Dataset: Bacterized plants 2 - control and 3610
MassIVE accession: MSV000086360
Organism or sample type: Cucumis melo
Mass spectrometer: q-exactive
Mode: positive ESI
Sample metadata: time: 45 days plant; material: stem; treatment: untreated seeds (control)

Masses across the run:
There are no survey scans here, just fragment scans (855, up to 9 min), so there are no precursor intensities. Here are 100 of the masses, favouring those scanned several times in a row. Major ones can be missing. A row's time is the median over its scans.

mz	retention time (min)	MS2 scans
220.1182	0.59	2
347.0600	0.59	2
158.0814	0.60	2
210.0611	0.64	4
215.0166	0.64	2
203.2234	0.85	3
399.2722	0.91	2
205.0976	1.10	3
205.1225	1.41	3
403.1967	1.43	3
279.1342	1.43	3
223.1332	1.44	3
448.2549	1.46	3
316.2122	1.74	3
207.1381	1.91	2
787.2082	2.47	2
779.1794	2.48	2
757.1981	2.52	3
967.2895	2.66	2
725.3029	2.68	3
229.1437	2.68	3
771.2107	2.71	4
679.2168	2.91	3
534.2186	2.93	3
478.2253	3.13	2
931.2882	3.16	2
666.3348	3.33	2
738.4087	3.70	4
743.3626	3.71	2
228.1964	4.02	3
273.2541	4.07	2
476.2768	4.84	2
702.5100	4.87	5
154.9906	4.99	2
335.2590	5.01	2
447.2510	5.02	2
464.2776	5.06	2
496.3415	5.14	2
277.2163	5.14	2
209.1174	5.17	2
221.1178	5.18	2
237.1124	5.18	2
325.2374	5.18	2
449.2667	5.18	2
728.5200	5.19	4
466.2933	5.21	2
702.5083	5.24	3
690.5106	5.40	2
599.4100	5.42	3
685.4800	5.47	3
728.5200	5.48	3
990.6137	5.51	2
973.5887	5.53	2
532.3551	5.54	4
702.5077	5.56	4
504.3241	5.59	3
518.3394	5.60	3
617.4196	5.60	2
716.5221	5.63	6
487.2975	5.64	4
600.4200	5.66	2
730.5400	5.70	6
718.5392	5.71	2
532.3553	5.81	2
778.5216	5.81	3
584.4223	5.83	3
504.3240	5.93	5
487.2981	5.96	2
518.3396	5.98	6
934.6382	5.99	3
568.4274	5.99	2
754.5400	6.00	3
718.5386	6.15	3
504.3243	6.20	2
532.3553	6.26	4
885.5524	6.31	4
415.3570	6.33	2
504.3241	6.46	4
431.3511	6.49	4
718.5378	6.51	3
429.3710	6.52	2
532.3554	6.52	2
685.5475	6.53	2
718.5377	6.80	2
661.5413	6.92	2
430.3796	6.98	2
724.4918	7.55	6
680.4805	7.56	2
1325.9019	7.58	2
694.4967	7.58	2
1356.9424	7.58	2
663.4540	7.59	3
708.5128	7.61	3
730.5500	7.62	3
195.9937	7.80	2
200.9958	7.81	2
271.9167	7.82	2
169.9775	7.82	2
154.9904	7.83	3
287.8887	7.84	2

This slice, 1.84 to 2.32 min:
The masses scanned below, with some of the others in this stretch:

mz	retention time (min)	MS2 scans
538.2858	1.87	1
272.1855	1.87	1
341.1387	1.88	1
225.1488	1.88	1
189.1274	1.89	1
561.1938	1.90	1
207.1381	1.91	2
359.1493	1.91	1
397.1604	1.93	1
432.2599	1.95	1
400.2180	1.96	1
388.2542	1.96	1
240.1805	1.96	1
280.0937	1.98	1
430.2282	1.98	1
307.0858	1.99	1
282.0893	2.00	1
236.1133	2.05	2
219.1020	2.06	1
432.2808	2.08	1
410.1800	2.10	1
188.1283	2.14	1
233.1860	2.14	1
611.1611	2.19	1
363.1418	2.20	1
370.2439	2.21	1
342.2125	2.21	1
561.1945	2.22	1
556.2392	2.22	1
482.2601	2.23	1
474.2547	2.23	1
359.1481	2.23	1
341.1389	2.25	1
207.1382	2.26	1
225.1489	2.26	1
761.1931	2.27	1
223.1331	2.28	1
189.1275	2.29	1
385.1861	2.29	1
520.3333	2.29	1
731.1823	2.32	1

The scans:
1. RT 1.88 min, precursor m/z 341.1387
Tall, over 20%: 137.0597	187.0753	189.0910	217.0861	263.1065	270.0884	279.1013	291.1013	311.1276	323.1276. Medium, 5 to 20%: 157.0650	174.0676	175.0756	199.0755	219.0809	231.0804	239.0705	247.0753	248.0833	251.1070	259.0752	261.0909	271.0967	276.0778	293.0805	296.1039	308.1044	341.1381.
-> The ion is C20H21O5+. Confidence 1.00.
Assigned peaks:
- 137.0597: C8H9O2+
- 157.0650: C11H9O+ loss of C9H12O4
- 174.0676: C11H10O2+•
- 175.0756: C11H11O2+ loss of C9H10O3
- 187.0753: C12H11O2+ loss of C8H10O3
- 189.0910: C12H13O2+ loss of C8H8O3
- 199.0755: C13H11O2+ loss of C7H10O3
- 217.0861: C13H13O3+ loss of C7H8O2
- 219.0809: C16H11O+ loss of C4H10O4
- 231.0804: C17H11O+
- 239.0705: C15H11O3+ loss of C5H10O2
- 247.0753: C17H11O2+
- 248.0833: C17H12O2+•
- 251.1070: C17H15O2+ loss of C3H6O3
- 259.0752: C18H11O2+
- 261.0909: C18H13O2+
- 263.1065: C18H15O2+ loss of C2H6O3
- 270.0884: C16H14O4+•
- 271.0967: C16H15O4+ loss of C4H6O
- 276.0778: C18H12O3+•
- 279.1013: C18H15O3+ loss of C2H6O2
- 291.1013: C19H15O3+
- 293.0805: C18H13O4+
- 296.1039: C18H16O4+•
- 311.1276: C19H19O4+ loss of CH2O
- 323.1276: C20H19O4+ loss of H2O
- 341.1381: C20H21O5+ precursor

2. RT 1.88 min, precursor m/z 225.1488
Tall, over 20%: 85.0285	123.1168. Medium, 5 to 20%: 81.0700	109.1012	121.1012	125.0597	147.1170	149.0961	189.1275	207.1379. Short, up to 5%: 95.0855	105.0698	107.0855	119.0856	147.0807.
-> The ion is C13H21O3+. Confidence 1.00.
Assigned peaks:
- 81.0700: C6H9+ loss of C7H12O3
- 85.0285: C4H5O2+ loss of C9H16O
- 109.1012: C8H13+ loss of C5H8O3
- 119.0856: C9H11+ loss of C4H10O3
- 121.1012: C9H13+ loss of C4H8O3
- 123.1168: C9H15+ loss of C4H6O3
- 125.0597: C7H9O2+ loss of C6H12O
- 147.1170: C11H15+ loss of C2H6O3
- 149.0961: C10H13O+ loss of C3H8O2
- 189.1275: C13H17O+ loss of 2 H2O
- 207.1379: C13H19O2+ loss of H2O

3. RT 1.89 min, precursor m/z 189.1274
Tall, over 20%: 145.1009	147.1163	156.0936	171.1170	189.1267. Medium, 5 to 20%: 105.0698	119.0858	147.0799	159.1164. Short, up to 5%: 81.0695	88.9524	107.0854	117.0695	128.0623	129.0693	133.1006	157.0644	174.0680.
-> The ion is C13H17O+. Confidence 1.00.
Assigned peaks:
- 81.0695: C6H9+ loss of C7H8O
- 105.0698: C8H9+ loss of C5H8O
- 107.0854: C8H11+ loss of C5H6O
- 117.0695: C9H9+ loss of C4H8O
- 119.0858: C9H11+ loss of C4H6O
- 129.0693: C10H9+ loss of C3H8O
- 133.1006: C10H13+ loss of C3H4O
- 145.1009: C11H13+ loss of C2H4O
- 147.0799: C10H11O+ loss of C3H6
- 147.1163: C11H15+ loss of C2H2O
- 156.0936: C12H12+•
- 159.1164: C12H15+ loss of CH2O
- 171.1170: C13H15+ loss of H2O
- 189.1267: C13H17O+ precursor

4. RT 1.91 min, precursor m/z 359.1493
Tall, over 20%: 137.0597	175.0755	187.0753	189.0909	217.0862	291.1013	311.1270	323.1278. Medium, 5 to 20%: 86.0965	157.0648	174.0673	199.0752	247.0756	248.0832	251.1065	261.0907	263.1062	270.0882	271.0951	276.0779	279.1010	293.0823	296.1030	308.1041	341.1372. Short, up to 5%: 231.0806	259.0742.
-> C20H22O6, [M+H]+: pinoresinol or an isomer (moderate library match). C1(c2ccc(O)c(OC)c2)OCC2C(c3ccc(O)c(OC)c3)OCC12.
Assigned peaks:
- 137.0597: C8H9O2+
- 157.0648: C11H9O+
- 174.0673: C11H10O2+•
- 175.0755: C11H11O2+ loss of C9H12O4
- 187.0753: C12H11O2+ loss of C8H12O4
- 189.0909: C12H13O2+ loss of C8H10O4
- 199.0752: C13H11O2+ loss of C7H12O4
- 217.0862: C13H13O3+ loss of C7H10O3
- 231.0806: C17H11O+
- 247.0756: C17H11O2+
- 251.1065: C17H15O2+ loss of C3H8O4
- 263.1062: C18H15O2+
- 270.0882: C16H14O4+•
- 279.1010: C18H15O3+
- 291.1013: C19H15O3+
- 293.0823: C18H13O4+
- 311.1270: C19H19O4+ loss of CH4O2
- 323.1278: C20H19O4+ loss of 2 H2O
- 341.1372: C20H21O5+ loss of H2O

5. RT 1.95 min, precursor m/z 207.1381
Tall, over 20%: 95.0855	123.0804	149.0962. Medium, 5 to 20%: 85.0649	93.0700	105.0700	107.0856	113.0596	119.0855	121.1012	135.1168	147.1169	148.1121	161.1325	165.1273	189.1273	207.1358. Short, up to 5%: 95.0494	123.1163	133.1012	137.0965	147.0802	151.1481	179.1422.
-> The ion is C13H19O2+. Confidence 1.00.
Assigned peaks:
- 85.0649: C5H9O+ loss of C8H10O
- 93.0700: C7H9+ loss of C6H10O2
- 95.0855: C7H11+ loss of C6H8O2
- 105.0700: C8H9+ loss of C5H10O2
- 107.0856: C8H11+ loss of C5H8O2
- 113.0596: C6H9O2+ loss of C7H10
- 119.0855: C9H11+ loss of C4H8O2
- 121.1012: C9H13+ loss of C4H6O2
- 123.0804: C8H11O+ loss of C5H8O
- 123.1163: C9H15+ loss of C4H4O2
- 135.1168: C10H15+ loss of C3H4O2
- 147.0802: C10H11O+ loss of C3H8O
- 147.1169: C11H15+ loss of C2H4O2
- 149.0962: C10H13O+ loss of C3H6O
- 151.1481: C11H19+ loss of C2O2
- 161.1325: C12H17+ loss of CH2O2
- 165.1273: C11H17O+ loss of C2H2O
- 189.1273: C13H17O+ loss of H2O
- 207.1358: C13H19O2+ precursor

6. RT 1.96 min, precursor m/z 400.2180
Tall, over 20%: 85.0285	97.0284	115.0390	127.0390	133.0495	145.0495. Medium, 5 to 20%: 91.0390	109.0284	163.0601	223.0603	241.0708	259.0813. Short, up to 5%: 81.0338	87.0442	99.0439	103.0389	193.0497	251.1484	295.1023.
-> Ion C16H34NO10+, likely [M+NH4]+ of C16H30O10; structure open. Confidence 1.00.
Assigned peaks:
- 85.0285: C4H5O2+
- 91.0390: C3H7O3+
- 97.0284: C5H5O2+
- 99.0439: C5H7O2+
- 109.0284: C6H5O2+
- 115.0390: C5H7O3+
- 127.0390: C6H7O3+
- 133.0495: C5H9O4+
- 145.0495: C6H9O4+
- 163.0601: C6H11O5+
- 251.1484: C11H23O6+ loss of C5H11NO4
Structure candidates for C16H30O10 [M+NH4]+, most likely first:
- 0.13 CC(C)CCOC1OC(COC2OCC(O)C(O)C2O)C(O)C(O)C1O
- 0.07 CCCCCOC1OC(COC2OCC(O)C(O)C2O)C(O)C(O)C1O (in silico)
- 0.80 other

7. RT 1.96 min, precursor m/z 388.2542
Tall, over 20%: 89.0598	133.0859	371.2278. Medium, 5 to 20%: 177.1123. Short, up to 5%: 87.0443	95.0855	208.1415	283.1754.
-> Octaethylene glycol, OCCOCCOCCOCCOCCOCCOCCOCCO; C16H34O9, [M+NH4]+. No standard was run. Confidence 0.90. Likely class: Organooxygen compounds.
Assigned peaks:
- 89.0598: C4H9O2+ (piece *CCOCCO)
- 95.0855: C7H11+
- 133.0859: C6H13O3+ (piece *CCOCCOCCO)
- 177.1123: C8H17O4+ (piece *CCOCCOCCOCCO)
- 371.2278: C16H35O9+ loss of NH3
Structure candidates for C16H34O9 [M+NH4]+, most likely first:
- 0.90 Octaethylene glycol, OCCOCCOCCOCCOCCOCCOCCOCCO
- 0.10 other

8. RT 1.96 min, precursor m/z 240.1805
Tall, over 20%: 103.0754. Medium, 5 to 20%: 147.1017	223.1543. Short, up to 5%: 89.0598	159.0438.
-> Tetraglyme, COCCOCCOCCOCCOC; C10H22O5, [M+NH4]+. No standard was run. Confidence 0.97. Likely class: Organooxygen compounds.
Assigned peaks:
- 103.0754: C5H11O2+ (piece *CCOCCOC)
- 147.1017: C7H15O3+ (piece *CCOCCOCCOC)
- 223.1543: C10H23O5+ loss of NH3
Structure candidates for C10H22O5 [M+NH4]+, most likely first:
- 0.97 Tetraglyme, COCCOCCOCCOCCOC
- 0.03 other

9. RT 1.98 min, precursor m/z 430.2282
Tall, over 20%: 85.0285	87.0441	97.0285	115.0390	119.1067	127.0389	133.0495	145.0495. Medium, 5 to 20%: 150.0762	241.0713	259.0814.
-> The ion is C17H36NO11+. Confidence 1.00. Likely class: Fatty Acyls.
Assigned peaks:
- 85.0285: C4H5O2+
- 87.0441: C4H7O2+
- 97.0285: C5H5O2+
- 115.0390: C5H7O3+
- 119.1067: C6H15O2+
- 127.0389: C6H7O3+
- 133.0495: C5H9O4+
- 145.0495: C6H9O4+
- 150.0762: C5H12NO4+

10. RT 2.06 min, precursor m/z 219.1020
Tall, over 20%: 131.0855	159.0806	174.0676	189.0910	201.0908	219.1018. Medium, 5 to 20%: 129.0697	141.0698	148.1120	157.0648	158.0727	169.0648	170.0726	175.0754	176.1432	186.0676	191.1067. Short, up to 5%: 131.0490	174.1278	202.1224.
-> The ion is C13H15O3+. Confidence 1.00.
Assigned peaks:
- 129.0697: C10H9+ loss of C3H6O3
- 131.0855: C10H11+ loss of C3H4O3
- 141.0698: C11H9+ loss of C2H6O3
- 157.0648: C11H9O+ loss of C2H6O2
- 159.0806: C11H11O+ loss of C2H4O2
- 169.0648: C12H9O+
- 174.0676: C11H10O2+•
- 175.0754: C11H11O2+ loss of C2H4O
- 186.0676: C12H10O2+•
- 189.0910: C12H13O2+ loss of CH2O
- 191.1067: C12H15O2+ loss of CO
- 201.0908: C13H13O2+ loss of H2O
- 219.1018: C13H15O3+ precursor

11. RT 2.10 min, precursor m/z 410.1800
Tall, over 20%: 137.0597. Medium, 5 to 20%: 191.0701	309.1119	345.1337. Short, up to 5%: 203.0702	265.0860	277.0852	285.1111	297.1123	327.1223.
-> Ion C20H28NO8+, likely [M+NH4]+ of C20H24O8; structure open. Confidence 0.95.
Assigned peaks:
- 137.0597: C8H9O2+
- 191.0701: C11H11O3+
- 277.0852: C18H13O3+
- 285.1111: C17H17O4+
- 309.1119: C19H17O4+
- 327.1223: C19H19O5+
- 345.1337: C19H21O6+
Structure candidates for C20H24O8 [M+NH4]+, most likely first:
- 0.09 Massoniresinol, COc1cc(CC2(O)COC(c3ccc(O)c(OC)c3)C2(O)CO)ccc1O
- 0.06 COc1cc(C2Oc3c(OC)cc(C(O)C(O)CO)cc3C2CO)ccc1O
- 0.85 other

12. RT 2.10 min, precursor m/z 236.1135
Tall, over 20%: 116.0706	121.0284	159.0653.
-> The ion is C9H18NO6+. Confidence 0.96.
Assigned peaks:
- 121.0284: C7H5O2+
- 159.0653: C7H11O4+ loss of C2H7NO2

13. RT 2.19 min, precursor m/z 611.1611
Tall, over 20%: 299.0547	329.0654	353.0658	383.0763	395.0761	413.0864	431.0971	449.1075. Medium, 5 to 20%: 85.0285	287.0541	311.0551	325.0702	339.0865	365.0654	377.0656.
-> The ion is C27H31O16+. Confidence 1.00. Likely class: Flavonoids.
Assigned peaks:
- 85.0285: C4H5O2+
- 287.0541: C15H11O6+
- 299.0547: C16H11O6+
- 311.0551: C17H11O6+
- 325.0702: C18H13O6+
- 329.0654: C17H13O7+
- 339.0865: C19H15O6+
- 353.0658: C19H13O7+
- 383.0763: C20H15O8+
- 413.0864: C21H17O9+ loss of C6H14O7
- 431.0971: C21H19O10+ loss of C6H12O6
- 449.1075: C21H21O11+ loss of C6H10O5

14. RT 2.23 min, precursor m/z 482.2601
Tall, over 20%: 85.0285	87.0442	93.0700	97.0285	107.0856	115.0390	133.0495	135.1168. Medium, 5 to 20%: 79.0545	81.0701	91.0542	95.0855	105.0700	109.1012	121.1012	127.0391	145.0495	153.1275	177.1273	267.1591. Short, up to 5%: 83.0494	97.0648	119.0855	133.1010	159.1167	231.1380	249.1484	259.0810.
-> Ion C21H40NO11+, likely [M+NH4]+ of C21H36O11; structure open. Confidence 0.98.
Assigned peaks:
- 79.0545: C6H7+
- 81.0701: C6H9+
- 85.0285: C4H5O2+
- 87.0442: C4H7O2+
- 91.0542: C7H7+
- 93.0700: C7H9+
- 95.0855: C7H11+
- 97.0285: C5H5O2+
- 97.0648: C6H9O+
- 105.0700: C8H9+
- 107.0856: C8H11+
- 109.1012: C8H13+
- 115.0390: C5H7O3+
- 119.0855: C9H11+
- 121.1012: C9H13+
- 127.0391: C6H7O3+
- 133.0495: C5H9O4+
- 133.1010: C10H13+
- 135.1168: C10H15+
- 145.0495: C6H9O4+
- 153.1275: C10H17O+
- 177.1273: C12H17O+

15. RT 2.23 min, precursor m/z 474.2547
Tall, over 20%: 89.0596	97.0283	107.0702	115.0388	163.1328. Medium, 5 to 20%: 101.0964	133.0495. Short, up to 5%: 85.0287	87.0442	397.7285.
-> Ion C19H40NO12+, likely [M+NH4]+ of C19H36O12; structure open. Confidence 0.99.
Assigned peaks:
- 87.0442: C4H7O2+
- 89.0596: C4H9O2+
- 97.0283: C5H5O2+
- 101.0964: C6H13O+
- 107.0702: C4H11O3+
- 115.0388: C5H7O3+
- 133.0495: C5H9O4+
- 163.1328: C8H19O3+

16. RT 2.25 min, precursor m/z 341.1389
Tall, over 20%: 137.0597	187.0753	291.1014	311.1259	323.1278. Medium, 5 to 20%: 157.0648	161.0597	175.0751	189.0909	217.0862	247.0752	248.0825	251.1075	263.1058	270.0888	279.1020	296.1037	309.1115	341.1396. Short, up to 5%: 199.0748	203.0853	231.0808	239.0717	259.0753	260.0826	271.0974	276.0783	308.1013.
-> The ion is C20H21O5+. Confidence 1.00.
Assigned peaks:
- 137.0597: C8H9O2+
- 157.0648: C11H9O+ loss of C9H12O4
- 161.0597: C10H9O2+ loss of C10H12O3
- 175.0751: C11H11O2+ loss of C9H10O3
- 187.0753: C12H11O2+ loss of C8H10O3
- 189.0909: C12H13O2+ loss of C8H8O3
- 203.0853: C16H11+ loss of C4H10O5
- 217.0862: C13H13O3+ loss of C7H8O2
- 247.0752: C17H11O2+
- 251.1075: C17H15O2+ loss of C3H6O3
- 259.0753: C18H11O2+
- 263.1058: C18H15O2+ loss of C2H6O3
- 270.0888: C16H14O4+•
- 271.0974: C16H15O4+ loss of C4H6O
- 279.1020: C18H15O3+ loss of C2H6O2
- 291.1014: C19H15O3+
- 296.1037: C18H16O4+•
- 309.1115: C19H17O4+ loss of CH4O
- 323.1278: C20H19O4+ loss of H2O
- 341.1396: C20H21O5+ precursor

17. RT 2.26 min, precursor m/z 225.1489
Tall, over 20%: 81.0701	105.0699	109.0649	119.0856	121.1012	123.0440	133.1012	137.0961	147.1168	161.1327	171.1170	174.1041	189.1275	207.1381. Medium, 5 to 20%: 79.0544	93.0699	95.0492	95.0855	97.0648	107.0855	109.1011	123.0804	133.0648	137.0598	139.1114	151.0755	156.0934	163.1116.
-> The ion is C13H21O3+. Confidence 1.00.
Assigned peaks:
- 79.0544: C6H7+ loss of C7H14O3
- 81.0701: C6H9+ loss of C7H12O3
- 93.0699: C7H9+ loss of C6H12O3
- 95.0492: C6H7O+ loss of C7H14O2
- 95.0855: C7H11+ loss of C6H10O3
- 97.0648: C6H9O+ loss of C7H12O2
- 105.0699: C8H9+ loss of C5H12O3
- 107.0855: C8H11+ loss of C5H10O3
- 109.0649: C7H9O+ loss of C6H12O2
- 109.1011: C8H13+ loss of C5H8O3
- 119.0856: C9H11+ loss of C4H10O3
- 121.1012: C9H13+ loss of C4H8O3
- 123.0440: C7H7O2+ loss of C6H14O
- 123.0804: C8H11O+ loss of C5H10O2
- 133.1012: C10H13+ loss of C3H8O3
- 137.0598: C8H9O2+ loss of C5H12O
- 137.0961: C9H13O+ loss of C4H8O2
- 139.1114: C9H15O+ loss of C4H6O2
- 147.1168: C11H15+ loss of C2H6O3
- 151.0755: C9H11O2+ loss of C4H10O
- 156.0934: C12H12+•
- 161.1327: C12H17+ loss of CH2O2 + H2O
- 163.1116: C11H15O+ loss of C2H6O2
- 171.1170: C13H15+ loss of 3 H2O
- 174.1041: C12H14O+•
- 189.1275: C13H17O+ loss of 2 H2O
- 207.1381: C13H19O2+ loss of H2O

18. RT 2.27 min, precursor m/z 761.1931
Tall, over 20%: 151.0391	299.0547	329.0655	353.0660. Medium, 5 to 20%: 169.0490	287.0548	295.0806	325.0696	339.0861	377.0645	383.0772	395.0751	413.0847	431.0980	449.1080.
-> Ion C35H37O19+, likely [M+H]+ of C35H36O19; structure open. Confidence 1.00.
Assigned peaks:
- 151.0391: C8H7O3+
- 169.0490: C8H9O4+
- 287.0548: C15H11O6+
- 295.0806: C14H15O7+
- 299.0547: C16H11O6+
- 325.0696: C18H13O6+
- 329.0655: C17H13O7+
- 339.0861: C19H15O6+
- 353.0660: C19H13O7+
- 377.0645: C21H13O7+
- 383.0772: C20H15O8+
- 395.0751: C21H15O8+
- 431.0980: C21H19O10+
- 449.1080: C21H21O11+
Structure candidates for C35H36O19 [M+H]+, most likely first:
- 0.16 COc1cc(C(=O)OCC2OC(OC3C(c4c(O)cc5oc(-c6ccc(O)c(O)c6)cc(=O)c5c4O)OC(CO)C(O)C3O)C(O)C(O)C2O)ccc1O (in silico)
- 0.06 COc1cc(C(=O)OCC2OC(Oc3cc4oc(-c5ccc(O)c(O)c5)cc(=O)c4c(O)c3C3OC(CO)C(O)C(O)C3O)C(O)C(O)C2O)ccc1O (in silico)
- 0.78 other

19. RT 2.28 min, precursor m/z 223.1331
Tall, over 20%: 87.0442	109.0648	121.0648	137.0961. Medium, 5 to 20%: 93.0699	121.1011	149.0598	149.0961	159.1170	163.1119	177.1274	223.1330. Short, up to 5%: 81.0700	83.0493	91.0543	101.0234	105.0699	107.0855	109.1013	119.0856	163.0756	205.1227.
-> The ion is C13H19O3+. Confidence 1.00.
Assigned peaks:
- 81.0700: C6H9+ loss of C7H10O3
- 83.0493: C5H7O+ loss of C8H12O2
- 87.0442: C4H7O2+ loss of C9H12O
- 91.0543: C7H7+ loss of C6H12O3
- 93.0699: C7H9+ loss of C6H10O3
- 105.0699: C8H9+ loss of C5H10O3
- 107.0855: C8H11+ loss of C5H8O3
- 109.0648: C7H9O+ loss of C6H10O2
- 109.1013: C8H13+ loss of C5H6O3
- 119.0856: C9H11+ loss of C4H8O3
- 121.0648: C8H9O+ loss of C5H10O2
- 121.1011: C9H13+ loss of C4H6O3
- 137.0961: C9H13O+ loss of C4H6O2
- 149.0598: C9H9O2+ loss of C4H10O
- 149.0961: C10H13O+ loss of C3H6O2
- 159.1170: C12H15+ loss of CH2O2 + H2O
- 163.1119: C11H15O+ loss of C2H4O2
- 177.1274: C12H17O+ loss of CH2O2
- 223.1330: C13H19O3+ precursor

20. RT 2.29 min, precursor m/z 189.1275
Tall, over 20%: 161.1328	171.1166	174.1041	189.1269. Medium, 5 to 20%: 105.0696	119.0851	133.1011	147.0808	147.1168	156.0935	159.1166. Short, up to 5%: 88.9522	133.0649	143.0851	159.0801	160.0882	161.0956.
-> The ion is C13H17O+. Confidence 1.00.
Assigned peaks:
- 105.0696: C8H9+ loss of C5H8O
- 119.0851: C9H11+ loss of C4H6O
- 133.0649: C9H9O+ loss of C4H8
- 133.1011: C10H13+ loss of C3H4O
- 143.0851: C11H11+ loss of C2H6O
- 147.0808: C10H11O+ loss of C3H6
- 147.1168: C11H15+ loss of C2H2O
- 156.0935: C12H12+•
- 159.0801: C11H11O+ loss of C2H6
- 159.1166: C12H15+ loss of CH2O
- 161.0956: C11H13O+ loss of C2H4
- 161.1328: C12H17+ loss of CO
- 171.1166: C13H15+ loss of H2O
- 174.1041: C12H14O+•
- 189.1269: C13H17O+ precursor

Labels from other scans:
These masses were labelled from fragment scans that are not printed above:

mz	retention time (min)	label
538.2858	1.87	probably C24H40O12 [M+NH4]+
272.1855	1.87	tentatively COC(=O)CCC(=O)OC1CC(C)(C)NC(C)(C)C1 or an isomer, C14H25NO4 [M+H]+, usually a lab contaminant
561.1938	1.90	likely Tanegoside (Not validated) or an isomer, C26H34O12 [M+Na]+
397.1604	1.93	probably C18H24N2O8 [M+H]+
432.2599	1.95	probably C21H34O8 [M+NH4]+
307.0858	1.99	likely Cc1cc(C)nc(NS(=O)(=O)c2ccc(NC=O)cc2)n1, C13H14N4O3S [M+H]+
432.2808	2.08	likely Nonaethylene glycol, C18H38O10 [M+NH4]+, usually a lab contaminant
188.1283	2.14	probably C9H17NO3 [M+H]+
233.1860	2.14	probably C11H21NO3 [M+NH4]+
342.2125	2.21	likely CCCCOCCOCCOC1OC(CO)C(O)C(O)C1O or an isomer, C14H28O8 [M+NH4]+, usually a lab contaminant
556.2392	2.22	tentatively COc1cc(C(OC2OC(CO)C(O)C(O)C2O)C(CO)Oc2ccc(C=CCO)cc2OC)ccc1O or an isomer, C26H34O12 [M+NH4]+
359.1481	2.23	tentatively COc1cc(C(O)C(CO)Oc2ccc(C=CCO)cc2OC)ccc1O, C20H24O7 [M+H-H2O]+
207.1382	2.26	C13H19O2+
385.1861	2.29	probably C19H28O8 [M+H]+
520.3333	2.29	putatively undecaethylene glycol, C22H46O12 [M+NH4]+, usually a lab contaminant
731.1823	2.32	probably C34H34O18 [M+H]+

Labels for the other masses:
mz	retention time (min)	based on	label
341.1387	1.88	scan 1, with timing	probably [M+H-H2O]+ of the molecule that gives 359.1493 (tentatively pinoresinol or an isomer)
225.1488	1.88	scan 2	C13H21O3+
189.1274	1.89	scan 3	C13H17O+
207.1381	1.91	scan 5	C13H19O2+
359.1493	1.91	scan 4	tentatively pinoresinol or an isomer, C20H22O6 [M+H]+
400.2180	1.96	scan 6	probably C16H30O10 [M+NH4]+
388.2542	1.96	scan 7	Octaethylene glycol, C16H34O9 [M+NH4]+, usually a lab contaminant
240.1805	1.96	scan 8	Tetraglyme, C10H22O5 [M+NH4]+, usually a lab contaminant
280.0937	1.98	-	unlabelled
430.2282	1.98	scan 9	C17H36NO11+
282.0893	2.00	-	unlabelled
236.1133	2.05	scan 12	C9H18NO6+
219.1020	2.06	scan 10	C13H15O3+
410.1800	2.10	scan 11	probably C20H24O8 [M+NH4]+
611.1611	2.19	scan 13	C27H31O16+
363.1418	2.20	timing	probably [M+K]+ of the molecule that gives 342.2125 (likely CCCCOCCOCCOC1OC(CO)C(O)C(O)C1O or an isomer), usually a lab contaminant
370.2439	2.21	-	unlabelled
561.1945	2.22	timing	probably [M+Na]+ of the molecule that gives 556.2392 (C26H34O12)
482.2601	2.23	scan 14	probably C21H36O11 [M+NH4]+
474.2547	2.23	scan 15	probably C19H36O12 [M+NH4]+
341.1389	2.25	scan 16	C20H21O5+
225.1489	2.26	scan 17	C13H21O3+
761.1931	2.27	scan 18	probably C35H36O19 [M+H]+
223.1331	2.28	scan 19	C13H19O3+
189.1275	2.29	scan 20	C13H17O+

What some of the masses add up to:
- At 1.91 min, 2 masses probably come from one molecule, tentatively pinoresinol or an isomer (C20H22O6): 359.1493 [M+H]+ and 341.1387 [M+H-H2O]+.
- At 2.21 min, 2 masses probably come from one molecule, likely CCCCOCCOCCOC1OC(CO)C(O)C(O)C1O or an isomer (C14H28O8), usually a lab contaminant: 342.2125 [M+NH4]+ and 363.1418 [M+K]+.
- At 2.22 min, 2 masses probably come from one molecule, tentatively COc1cc(C(OC2OC(CO)C(O)C(O)C2O)C(CO)Oc2ccc(C=CCO)cc2OC)ccc1O or an isomer (C26H34O12): 556.2392 [M+NH4]+ and 561.1945 [M+Na]+.